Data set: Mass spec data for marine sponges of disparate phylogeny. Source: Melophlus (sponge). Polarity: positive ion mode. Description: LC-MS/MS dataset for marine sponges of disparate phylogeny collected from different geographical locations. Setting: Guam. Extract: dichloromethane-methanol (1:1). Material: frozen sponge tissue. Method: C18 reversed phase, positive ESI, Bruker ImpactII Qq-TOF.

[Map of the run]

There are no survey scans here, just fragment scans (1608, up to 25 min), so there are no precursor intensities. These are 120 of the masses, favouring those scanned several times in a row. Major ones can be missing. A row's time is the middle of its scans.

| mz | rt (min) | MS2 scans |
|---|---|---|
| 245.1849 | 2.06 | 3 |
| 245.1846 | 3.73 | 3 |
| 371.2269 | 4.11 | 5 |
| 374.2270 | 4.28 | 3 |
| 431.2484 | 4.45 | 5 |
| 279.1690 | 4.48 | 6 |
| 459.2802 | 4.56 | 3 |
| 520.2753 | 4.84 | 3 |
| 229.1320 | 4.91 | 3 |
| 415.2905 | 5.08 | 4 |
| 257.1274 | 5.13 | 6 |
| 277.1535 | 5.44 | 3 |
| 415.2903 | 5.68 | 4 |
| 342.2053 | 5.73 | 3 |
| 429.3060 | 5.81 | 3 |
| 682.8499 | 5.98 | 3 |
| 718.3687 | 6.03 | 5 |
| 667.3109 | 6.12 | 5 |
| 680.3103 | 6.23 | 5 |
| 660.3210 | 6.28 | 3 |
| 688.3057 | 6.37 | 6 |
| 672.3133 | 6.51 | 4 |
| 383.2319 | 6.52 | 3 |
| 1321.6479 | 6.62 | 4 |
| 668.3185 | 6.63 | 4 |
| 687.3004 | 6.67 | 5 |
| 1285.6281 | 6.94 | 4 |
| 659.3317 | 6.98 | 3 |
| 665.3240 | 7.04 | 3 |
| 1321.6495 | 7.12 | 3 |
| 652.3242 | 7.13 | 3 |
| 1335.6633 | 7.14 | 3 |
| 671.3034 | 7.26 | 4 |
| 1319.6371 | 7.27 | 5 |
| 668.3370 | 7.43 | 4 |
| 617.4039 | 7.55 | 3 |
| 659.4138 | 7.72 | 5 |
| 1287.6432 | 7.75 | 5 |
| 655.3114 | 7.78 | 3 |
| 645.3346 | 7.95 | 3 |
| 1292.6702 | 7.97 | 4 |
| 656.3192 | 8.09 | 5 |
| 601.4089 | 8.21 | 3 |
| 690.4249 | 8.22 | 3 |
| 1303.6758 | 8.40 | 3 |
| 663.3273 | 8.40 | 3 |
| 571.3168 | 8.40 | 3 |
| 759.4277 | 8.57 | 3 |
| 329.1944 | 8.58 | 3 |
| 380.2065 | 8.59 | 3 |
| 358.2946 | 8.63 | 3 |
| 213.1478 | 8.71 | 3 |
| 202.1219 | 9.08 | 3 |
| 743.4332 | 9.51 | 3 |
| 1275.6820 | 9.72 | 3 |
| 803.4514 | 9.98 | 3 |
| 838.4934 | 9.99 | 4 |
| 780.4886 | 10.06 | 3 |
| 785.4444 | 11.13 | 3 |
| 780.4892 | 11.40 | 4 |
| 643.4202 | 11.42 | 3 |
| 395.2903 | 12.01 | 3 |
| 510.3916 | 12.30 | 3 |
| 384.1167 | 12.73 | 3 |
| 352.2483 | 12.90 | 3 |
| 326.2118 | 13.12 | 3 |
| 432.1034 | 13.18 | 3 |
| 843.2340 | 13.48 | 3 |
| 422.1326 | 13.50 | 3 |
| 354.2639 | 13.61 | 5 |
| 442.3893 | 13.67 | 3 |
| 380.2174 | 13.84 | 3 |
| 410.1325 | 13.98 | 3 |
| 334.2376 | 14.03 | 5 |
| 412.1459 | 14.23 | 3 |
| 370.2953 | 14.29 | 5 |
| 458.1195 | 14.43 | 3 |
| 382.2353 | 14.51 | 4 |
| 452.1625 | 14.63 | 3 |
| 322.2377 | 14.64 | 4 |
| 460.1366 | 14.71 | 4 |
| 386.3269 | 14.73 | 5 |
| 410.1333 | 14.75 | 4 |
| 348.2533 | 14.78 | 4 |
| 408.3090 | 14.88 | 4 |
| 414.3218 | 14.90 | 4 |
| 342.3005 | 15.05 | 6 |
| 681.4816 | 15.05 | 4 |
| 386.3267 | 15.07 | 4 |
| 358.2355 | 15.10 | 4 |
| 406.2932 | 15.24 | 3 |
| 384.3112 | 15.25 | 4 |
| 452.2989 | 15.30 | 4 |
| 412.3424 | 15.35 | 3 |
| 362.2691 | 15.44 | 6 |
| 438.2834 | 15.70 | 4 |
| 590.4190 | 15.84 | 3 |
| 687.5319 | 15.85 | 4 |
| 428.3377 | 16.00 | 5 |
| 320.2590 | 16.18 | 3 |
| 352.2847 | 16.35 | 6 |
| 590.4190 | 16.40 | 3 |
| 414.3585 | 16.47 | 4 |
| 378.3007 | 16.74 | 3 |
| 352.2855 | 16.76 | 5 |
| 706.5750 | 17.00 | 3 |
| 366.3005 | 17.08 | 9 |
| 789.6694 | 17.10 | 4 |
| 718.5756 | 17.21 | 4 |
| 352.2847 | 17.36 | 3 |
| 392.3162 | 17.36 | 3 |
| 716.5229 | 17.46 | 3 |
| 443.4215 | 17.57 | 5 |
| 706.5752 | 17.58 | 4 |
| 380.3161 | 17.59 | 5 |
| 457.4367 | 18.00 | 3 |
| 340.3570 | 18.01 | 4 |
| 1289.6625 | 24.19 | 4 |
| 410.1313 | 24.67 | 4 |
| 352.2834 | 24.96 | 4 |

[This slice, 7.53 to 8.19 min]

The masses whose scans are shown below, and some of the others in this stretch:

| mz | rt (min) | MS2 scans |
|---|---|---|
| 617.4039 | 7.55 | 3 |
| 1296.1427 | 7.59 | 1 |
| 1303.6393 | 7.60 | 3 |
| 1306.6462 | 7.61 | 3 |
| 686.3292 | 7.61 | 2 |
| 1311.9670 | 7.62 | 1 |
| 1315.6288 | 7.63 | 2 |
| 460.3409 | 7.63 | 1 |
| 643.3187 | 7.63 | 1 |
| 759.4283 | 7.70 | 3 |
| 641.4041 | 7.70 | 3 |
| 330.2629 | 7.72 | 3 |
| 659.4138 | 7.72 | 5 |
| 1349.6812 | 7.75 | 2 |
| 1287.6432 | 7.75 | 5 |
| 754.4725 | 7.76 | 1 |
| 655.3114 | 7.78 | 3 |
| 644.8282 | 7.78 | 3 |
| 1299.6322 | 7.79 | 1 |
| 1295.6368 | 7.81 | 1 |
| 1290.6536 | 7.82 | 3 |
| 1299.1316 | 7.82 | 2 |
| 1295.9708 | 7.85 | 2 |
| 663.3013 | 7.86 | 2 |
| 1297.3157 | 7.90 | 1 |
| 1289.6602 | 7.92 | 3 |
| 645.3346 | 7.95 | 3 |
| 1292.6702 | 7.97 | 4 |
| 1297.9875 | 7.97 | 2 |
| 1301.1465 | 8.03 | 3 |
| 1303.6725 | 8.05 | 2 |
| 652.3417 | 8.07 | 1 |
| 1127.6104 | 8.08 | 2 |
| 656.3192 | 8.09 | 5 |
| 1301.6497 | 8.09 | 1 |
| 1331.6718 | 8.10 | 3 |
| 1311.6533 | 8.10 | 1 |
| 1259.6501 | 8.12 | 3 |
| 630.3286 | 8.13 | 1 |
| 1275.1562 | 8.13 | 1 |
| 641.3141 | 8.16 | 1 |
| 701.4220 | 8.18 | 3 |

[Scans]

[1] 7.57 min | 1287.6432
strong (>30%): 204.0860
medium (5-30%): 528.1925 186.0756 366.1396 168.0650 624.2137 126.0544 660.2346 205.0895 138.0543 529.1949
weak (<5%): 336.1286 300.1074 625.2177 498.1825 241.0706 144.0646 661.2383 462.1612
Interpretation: Ion formula C62H99N2O26+; adduct and structure open. Class: Steroids and steroid derivatives.
Peak formulas, by exact mass: 126.0544 C6H8NO2+; 138.0543 C7H8NO2+; 168.0650 C8H10NO3+; 186.0756 C8H12NO4+; 204.0860 C8H14NO5+; 366.1396 C14H24NO10+

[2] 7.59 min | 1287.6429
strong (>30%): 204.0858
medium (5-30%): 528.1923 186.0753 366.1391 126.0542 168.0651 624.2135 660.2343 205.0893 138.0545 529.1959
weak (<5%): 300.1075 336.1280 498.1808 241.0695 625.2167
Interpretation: Ion formula C62H99N2O26+; adduct and structure open. Class: Steroids and steroid derivatives.
Peak formulas, by exact mass: 126.0542 C6H8NO2+; 138.0545 C7H8NO2+; 168.0651 C8H10NO3+; 186.0753 C8H12NO4+; 204.0858 C8H14NO5+; 366.1391 C14H24NO10+

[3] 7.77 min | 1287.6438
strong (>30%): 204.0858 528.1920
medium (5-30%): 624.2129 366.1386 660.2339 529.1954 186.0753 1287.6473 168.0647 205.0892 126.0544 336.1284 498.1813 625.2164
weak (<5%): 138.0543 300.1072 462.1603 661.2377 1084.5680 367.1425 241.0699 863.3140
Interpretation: Ion C62H99N2O26+, likely [M+H]+ of C62H98N2O26; structure open. Class: Steroids and steroid derivatives.
Peak formulas, by exact mass: 126.0544 C6H8NO2+; 138.0543 C7H8NO2+; 168.0647 C8H10NO3+; 186.0753 C8H12NO4+; 204.0858 C8H14NO5+; 300.1072 C13H18NO7+; 336.1284 C13H22NO9+; 366.1386 C14H24NO10+; 462.1603 C19H28NO12+; 1287.6473 precursor

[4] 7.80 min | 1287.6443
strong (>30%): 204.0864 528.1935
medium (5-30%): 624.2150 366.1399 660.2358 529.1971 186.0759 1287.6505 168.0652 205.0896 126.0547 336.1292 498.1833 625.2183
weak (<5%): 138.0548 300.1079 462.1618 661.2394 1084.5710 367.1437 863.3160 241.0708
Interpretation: Ion C62H99N2O26+, likely [M+H]+ of C62H98N2O26; structure open. Class: Steroids and steroid derivatives.
Peak formulas, by exact mass: 126.0547 C6H8NO2+; 138.0548 C7H8NO2+; 168.0652 C8H10NO3+; 186.0759 C8H12NO4+; 204.0864 C8H14NO5+; 300.1079 C13H18NO7+; 336.1292 C13H22NO9+; 366.1399 C14H24NO10+; 1287.6505 precursor

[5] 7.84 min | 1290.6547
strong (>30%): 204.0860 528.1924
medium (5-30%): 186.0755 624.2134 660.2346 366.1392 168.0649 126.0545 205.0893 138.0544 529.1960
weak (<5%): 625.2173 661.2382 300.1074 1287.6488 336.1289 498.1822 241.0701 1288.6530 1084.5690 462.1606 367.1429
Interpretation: Likely Sarasinoside A1, CC(=O)NC1C(OC2COC(OC3CCC4(C)C5=C(CCC4C3(C)C)C3CCC(C(C)CC(=O)C=C(C)C)C3(C)CC5)C(OC3OC(COC4OC(CO)C(O)C(O)C4OC4OC(CO)C(O)C(O)C4O)C(O)C(O)C3NC(C)=O)C2O)OC(CO)C(O)C1O or a close isomer (C62H100N2O26, [M+H]+). What was isolated is the M+1 isotope of that ion.

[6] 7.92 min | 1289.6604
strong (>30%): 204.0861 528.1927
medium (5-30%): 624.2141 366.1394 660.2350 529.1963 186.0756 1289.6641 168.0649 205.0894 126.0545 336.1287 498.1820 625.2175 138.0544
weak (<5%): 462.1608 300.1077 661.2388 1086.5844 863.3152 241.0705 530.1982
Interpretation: C62H100N2O26, seen as [M+H]+. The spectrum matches Sarasinoside A1, CC(=O)NC1C(OC2COC(OC3CCC4(C)C5=C(CCC4C3(C)C)C3CCC(C(C)CC(=O)C=C(C)C)C3(C)CC5)C(OC3OC(COC4OC(CO)C(O)C(O)C4OC4OC(CO)C(O)C(O)C4O)C(O)C(O)C3NC(C)=O)C2O)OC(CO)C(O)C1O (MSI level 2). Stereochemistry is not determined. Compound class: Lipids and lipid-like molecules > Prenol lipids.
Peak formulas, by exact mass: 126.0545 C6H8NO2+; 138.0544 C7H8NO2+; 168.0649 C8H10NO3+; 186.0756 C8H12NO4+; 204.0861 C8H14NO5+; 241.0705 C11H13O6+; 300.1077 C13H18NO7+; 336.1287 C13H22NO9+; 366.1394 C14H24NO10+; 462.1608 C19H28NO12+; 1289.6641 precursor

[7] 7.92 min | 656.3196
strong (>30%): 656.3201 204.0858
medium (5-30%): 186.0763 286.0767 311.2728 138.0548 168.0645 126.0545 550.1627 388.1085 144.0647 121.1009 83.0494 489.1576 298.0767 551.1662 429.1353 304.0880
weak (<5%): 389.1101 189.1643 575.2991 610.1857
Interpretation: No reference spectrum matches. Formula: undetermined. By mass alone: 144.0647 C6H10NO3+, 121.1009 C9H13+, 83.0494 C5H7O+.

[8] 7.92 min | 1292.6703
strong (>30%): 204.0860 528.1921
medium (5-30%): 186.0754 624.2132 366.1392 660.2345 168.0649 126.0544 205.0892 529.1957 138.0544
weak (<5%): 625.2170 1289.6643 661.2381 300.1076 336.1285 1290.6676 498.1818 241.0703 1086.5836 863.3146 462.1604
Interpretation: Ion C61H102N3O26+, likely [M+NH4]+ of C61H98N2O26; structure open.
Peak formulas, by exact mass: 126.0544 C6H8NO2+; 138.0544 C7H8NO2+; 168.0649 C8H10NO3+; 186.0754 C8H12NO4+; 204.0860 C8H14NO5+; 366.1392 C14H24NO10+

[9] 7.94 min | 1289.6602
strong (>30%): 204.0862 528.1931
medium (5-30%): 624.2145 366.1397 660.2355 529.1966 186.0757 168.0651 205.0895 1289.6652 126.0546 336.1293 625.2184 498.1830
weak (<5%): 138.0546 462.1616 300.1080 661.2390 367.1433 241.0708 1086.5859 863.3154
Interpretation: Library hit: Sarasinoside A1; C62H100N2O26; [M+H]+; OC1C(COC2OC(CO)C(O)C(O)C2OC2OC(CO)C(O)C(O)C2O)OC(OC2C(OC3CCC4(C)C5=C(CCC4C3(C)C)C3CCC(C(C)CC(=O)C=C(C)C)C3(C)CC5)OCC(OC3OC(CO)C(O)C(O)C3NC(C)=O)C2O)C(NC(C)=O)C1O. Isomers are not excluded.
Peak formulas, by exact mass: 126.0546 C6H8NO2+; 138.0546 C7H8NO2+; 168.0651 C8H10NO3+; 186.0757 C8H12NO4+; 204.0862 C8H14NO5+; 241.0708 C11H13O6+; 300.1080 C13H18NO7+; 336.1293 C13H22NO9+; 366.1397 C14H24NO10+; 1289.6652 precursor

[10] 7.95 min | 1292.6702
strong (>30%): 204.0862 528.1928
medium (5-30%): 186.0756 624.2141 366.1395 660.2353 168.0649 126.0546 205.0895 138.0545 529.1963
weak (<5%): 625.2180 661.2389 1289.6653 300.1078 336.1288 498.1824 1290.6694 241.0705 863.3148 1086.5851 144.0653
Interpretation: Ion C61H102N3O26+, likely [M+NH4]+ of C61H98N2O26; structure open.
Peak formulas, by exact mass: 126.0546 C6H8NO2+; 138.0545 C7H8NO2+; 168.0649 C8H10NO3+; 186.0756 C8H12NO4+; 204.0862 C8H14NO5+; 366.1395 C14H24NO10+

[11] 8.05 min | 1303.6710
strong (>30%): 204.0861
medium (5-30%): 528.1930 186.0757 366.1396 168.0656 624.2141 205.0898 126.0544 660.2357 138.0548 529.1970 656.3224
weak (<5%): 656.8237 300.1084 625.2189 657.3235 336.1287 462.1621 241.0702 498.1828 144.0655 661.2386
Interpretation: Ion formula C63H103N2O26+; adduct and structure open.
Peak formulas, by exact mass: 126.0544 C6H8NO2+; 138.0548 C7H8NO2+; 168.0656 C8H10NO3+; 186.0757 C8H12NO4+; 204.0861 C8H14NO5+; 366.1396 C14H24NO10+

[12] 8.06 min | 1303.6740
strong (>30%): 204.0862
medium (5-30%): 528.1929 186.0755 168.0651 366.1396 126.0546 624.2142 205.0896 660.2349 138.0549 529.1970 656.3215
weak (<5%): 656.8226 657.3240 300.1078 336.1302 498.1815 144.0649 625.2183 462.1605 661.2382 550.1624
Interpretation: Ion formula C63H103N2O26+; adduct and structure open.
Peak formulas, by exact mass: 126.0546 C6H8NO2+; 138.0549 C7H8NO2+; 168.0651 C8H10NO3+; 186.0755 C8H12NO4+; 204.0862 C8H14NO5+; 366.1396 C14H24NO10+

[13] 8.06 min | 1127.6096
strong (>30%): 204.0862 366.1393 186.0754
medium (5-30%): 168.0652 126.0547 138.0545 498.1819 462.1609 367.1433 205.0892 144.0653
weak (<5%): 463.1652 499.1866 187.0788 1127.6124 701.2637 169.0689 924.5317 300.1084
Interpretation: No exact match. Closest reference: Sarasinoside C1, CC(=O)NC1C(OC2C(OC3CCC4(C)C5=C(CCC4C3(C)C)C3CCC(C(C)CC(=O)C=C(C)C)C3(C)CC5)OCC(OC3OC(CO)C(O)C(O)C3[NH2+]C(C)=O)C2O)OC(COC2OCC(O)C(O)C2O)C(O)C1O ([M]+ 1097.6003), shifted by +30.0106 (+CH2O). That gives C56H91N2O21+.
Peak formulas, by exact mass: 126.0547 C6H8NO2+; 138.0545 C7H8NO2+; 144.0653 C6H10NO3+; 168.0652 C8H10NO3+; 186.0754 C8H12NO4+; 204.0862 C8H14NO5+; 300.1084 C13H18NO7+; 366.1393 C14H24NO10+; 462.1609 C19H28NO12+; 1127.6124 precursor

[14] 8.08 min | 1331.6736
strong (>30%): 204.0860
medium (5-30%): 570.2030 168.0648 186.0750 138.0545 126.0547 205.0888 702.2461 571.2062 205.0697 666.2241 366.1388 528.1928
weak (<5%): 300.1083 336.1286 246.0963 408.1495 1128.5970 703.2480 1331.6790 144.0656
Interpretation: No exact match. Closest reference: Sarasinoside A1, CC(=O)NC1C(OC2COC(OC3CCC4(C)C5=C(CCC4C3(C)C)C3CCC(C(C)CC(=O)C=C(C)C)C3(C)CC5)C(OC3OC(COC4OC(CO)C(O)C(O)C4OC4OC(CO)C(O)C(O)C4O)C(O)C(O)C3NC(C)=O)C2O)OC(CO)C(O)C1O ([M+H]+ 1289.6637), shifted by +42.0106 (+C2H2O). That gives C64H102N2O27 ([M+H]+). The formula is firmer than the structure.
Peak formulas, by exact mass: 126.0547 C6H8NO2+; 138.0545 C7H8NO2+; 144.0656 C6H10NO3+; 168.0648 C8H10NO3+; 186.0750 C8H12NO4+; 204.0860 C8H14NO5+; 205.0697 C8H13O6+; 246.0963 C10H16NO6+; 300.1083 C13H18NO7+; 336.1286 C13H22NO9+; 366.1388 C14H24NO10+; 408.1495 C16H26NO11+; 1331.6790 precursor

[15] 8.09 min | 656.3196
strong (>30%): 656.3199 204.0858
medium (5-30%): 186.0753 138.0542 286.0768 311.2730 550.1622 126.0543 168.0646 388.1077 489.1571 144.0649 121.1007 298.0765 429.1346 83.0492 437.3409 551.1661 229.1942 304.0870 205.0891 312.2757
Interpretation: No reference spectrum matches. Formula: undetermined. By mass alone: 144.0649 C6H10NO3+, 121.1007 C9H13+.

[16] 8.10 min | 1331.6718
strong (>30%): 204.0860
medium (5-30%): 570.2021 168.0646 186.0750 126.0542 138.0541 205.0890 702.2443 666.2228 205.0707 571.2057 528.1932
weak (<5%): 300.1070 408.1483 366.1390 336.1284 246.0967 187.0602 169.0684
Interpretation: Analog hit: Sarasinoside A1 | CC(=O)NC1C(OC2COC(OC3CCC4(C)C5=C(CCC4C3(C)C)C3CCC(C(C)CC(=O)C=C(C)C)C3(C)CC5)C(OC3OC(COC4OC(CO)C(O)C(O)C4OC4OC(CO)C(O)C(O)C4O)C(O)C(O)C3NC(C)=O)C2O)OC(CO)C(O)C1O | [M+H]+ | delta +42.0106 | +C2H2O. Ion C64H103N2O27+, neutral C64H102N2O27. The link is tentative.
Peak formulas, by exact mass: 126.0542 C6H8NO2+; 138.0541 C7H8NO2+; 168.0646 C8H10NO3+; 186.0750 C8H12NO4+; 187.0602 C8H11O5+; 204.0860 C8H14NO5+; 205.0707 C8H13O6+; 246.0967 C10H16NO6+; 300.1070 C13H18NO7+; 336.1284 C13H22NO9+; 366.1390 C14H24NO10+; 408.1483 C16H26NO11+

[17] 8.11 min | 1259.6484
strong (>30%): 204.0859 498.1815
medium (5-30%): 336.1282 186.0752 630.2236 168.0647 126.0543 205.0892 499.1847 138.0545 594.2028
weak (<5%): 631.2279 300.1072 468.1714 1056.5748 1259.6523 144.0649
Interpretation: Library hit: Sarasinoside B1; C61H98N2O25; [M+H]+; CC(=O)NC1C(OC2COC(OC3CCC4(C)C5=C(CCC4C3(C)C)C3CCC(C(C)CC(=O)C=C(C)C)C3(C)CC5)C(OC3OC(COC4OCC(O)C(O)C4OC4OC(CO)C(O)C(O)C4O)C(O)C(O)C3NC(C)=O)C2O)OC(CO)C(O)C1O. No standard was run, so an isomer is possible.
Peak formulas, by exact mass: 126.0543 C6H8NO2+; 138.0545 C7H8NO2+; 144.0649 C6H10NO3+; 168.0647 C8H10NO3+; 186.0752 C8H12NO4+; 204.0859 C8H14NO5+; 300.1072 C13H18NO7+; 336.1282 C13H22NO9+; 1259.6523 precursor

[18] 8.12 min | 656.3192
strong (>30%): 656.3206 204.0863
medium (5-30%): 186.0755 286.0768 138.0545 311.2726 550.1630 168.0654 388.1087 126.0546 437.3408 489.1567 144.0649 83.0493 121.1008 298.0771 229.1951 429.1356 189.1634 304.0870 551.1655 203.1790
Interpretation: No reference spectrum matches. Formula: undetermined. By mass alone: 144.0649 C6H10NO3+, 121.1008 C9H13+.

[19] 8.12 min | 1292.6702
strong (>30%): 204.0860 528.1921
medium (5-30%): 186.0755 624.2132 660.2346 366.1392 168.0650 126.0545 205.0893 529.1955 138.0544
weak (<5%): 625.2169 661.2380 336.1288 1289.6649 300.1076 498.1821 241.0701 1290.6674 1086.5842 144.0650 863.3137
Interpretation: Ion C61H102N3O26+, likely [M+NH4]+ of C61H98N2O26; structure open.
Peak formulas, by exact mass: 126.0545 C6H8NO2+; 138.0544 C7H8NO2+; 168.0650 C8H10NO3+; 186.0755 C8H12NO4+; 204.0860 C8H14NO5+; 366.1392 C14H24NO10+

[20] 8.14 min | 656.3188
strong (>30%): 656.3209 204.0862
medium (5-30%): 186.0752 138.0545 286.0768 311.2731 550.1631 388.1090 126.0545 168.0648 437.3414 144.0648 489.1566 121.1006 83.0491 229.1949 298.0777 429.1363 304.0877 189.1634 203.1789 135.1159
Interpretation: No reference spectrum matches. Formula: undetermined. By mass alone: 144.0648 C6H10NO3+, 135.1159 C10H15+, 121.1006 C9H13+.

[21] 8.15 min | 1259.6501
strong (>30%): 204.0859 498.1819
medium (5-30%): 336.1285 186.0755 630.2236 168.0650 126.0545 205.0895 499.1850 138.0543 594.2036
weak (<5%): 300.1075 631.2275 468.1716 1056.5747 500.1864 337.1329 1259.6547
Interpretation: C61H98N2O25, seen as [M+H]+. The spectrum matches Sarasinoside B1, CC(=O)NC1C(OC2COC(OC3CCC4(C)C5=C(CCC4C3(C)C)C3CCC(C(C)CC(=O)C=C(C)C)C3(C)CC5)C(OC3OC(COC4OCC(O)C(O)C4OC4OC(CO)C(O)C(O)C4O)C(O)C(O)C3NC(C)=O)C2O)OC(CO)C(O)C1O (MSI level 2). Regioisomers cannot be ruled out by MS2.
Peak formulas, by exact mass: 126.0545 C6H8NO2+; 138.0543 C7H8NO2+; 168.0650 C8H10NO3+; 186.0755 C8H12NO4+; 204.0859 C8H14NO5+; 300.1075 C13H18NO7+; 336.1285 C13H22NO9+; 1259.6547 precursor

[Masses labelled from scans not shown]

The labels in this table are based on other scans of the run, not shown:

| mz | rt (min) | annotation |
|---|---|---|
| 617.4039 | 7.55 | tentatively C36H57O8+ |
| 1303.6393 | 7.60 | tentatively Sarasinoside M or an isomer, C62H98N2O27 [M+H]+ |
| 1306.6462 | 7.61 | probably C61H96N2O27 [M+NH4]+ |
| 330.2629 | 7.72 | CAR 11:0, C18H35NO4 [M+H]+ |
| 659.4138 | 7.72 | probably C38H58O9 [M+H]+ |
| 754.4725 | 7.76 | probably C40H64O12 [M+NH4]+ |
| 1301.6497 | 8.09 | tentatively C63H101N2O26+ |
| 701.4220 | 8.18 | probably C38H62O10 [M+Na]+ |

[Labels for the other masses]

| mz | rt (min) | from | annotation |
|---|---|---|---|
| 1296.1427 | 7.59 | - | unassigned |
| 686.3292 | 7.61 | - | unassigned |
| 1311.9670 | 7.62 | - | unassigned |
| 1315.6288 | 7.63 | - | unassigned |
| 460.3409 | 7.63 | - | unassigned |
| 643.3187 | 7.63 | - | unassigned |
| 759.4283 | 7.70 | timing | probably [M+Na]+ of the molecule that gives 754.4725 (C40H64O12) |
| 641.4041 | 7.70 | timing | probably [M+H-H2O]+ of the molecule that gives 659.4138 (C38H58O9) |
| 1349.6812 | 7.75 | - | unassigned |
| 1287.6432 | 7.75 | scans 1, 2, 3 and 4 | probably C62H98N2O26 [M+H]+ |
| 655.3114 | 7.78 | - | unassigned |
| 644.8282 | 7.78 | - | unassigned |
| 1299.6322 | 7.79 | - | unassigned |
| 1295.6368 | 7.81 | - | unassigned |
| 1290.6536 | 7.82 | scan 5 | perhaps an isotope peak of C62H101N2O26+ |
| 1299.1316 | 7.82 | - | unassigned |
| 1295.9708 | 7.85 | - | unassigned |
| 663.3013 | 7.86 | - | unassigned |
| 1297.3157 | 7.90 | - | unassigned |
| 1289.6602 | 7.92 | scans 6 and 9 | putatively Sarasinoside A1 or an isomer, C62H100N2O26 [M+H]+ |
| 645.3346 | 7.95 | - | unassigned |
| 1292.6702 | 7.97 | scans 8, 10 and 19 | probably C61H98N2O26 [M+NH4]+ |
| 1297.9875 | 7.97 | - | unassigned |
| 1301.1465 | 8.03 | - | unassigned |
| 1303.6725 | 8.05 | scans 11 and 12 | C63H103N2O26+ |
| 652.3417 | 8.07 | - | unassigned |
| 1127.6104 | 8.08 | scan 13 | C56H91N2O21+ |
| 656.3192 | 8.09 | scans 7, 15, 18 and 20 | unassigned |
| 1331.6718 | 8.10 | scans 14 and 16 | probably C64H102N2O27 [M+H]+ |
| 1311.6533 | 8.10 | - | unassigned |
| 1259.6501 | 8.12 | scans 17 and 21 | putatively Sarasinoside B1 or an isomer, C61H98N2O25 [M+H]+ |
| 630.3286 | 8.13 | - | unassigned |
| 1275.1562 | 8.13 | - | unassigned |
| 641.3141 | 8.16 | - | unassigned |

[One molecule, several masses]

- At 7.72 min, 2 masses probably come from one molecule, C38H58O9: 659.4138 [M+H]+ and 641.4041 [M+H-H2O]+.
- At 7.76 min, 2 masses probably come from one molecule, C40H64O12: 754.4725 [M+NH4]+ and 759.4283 [M+Na]+.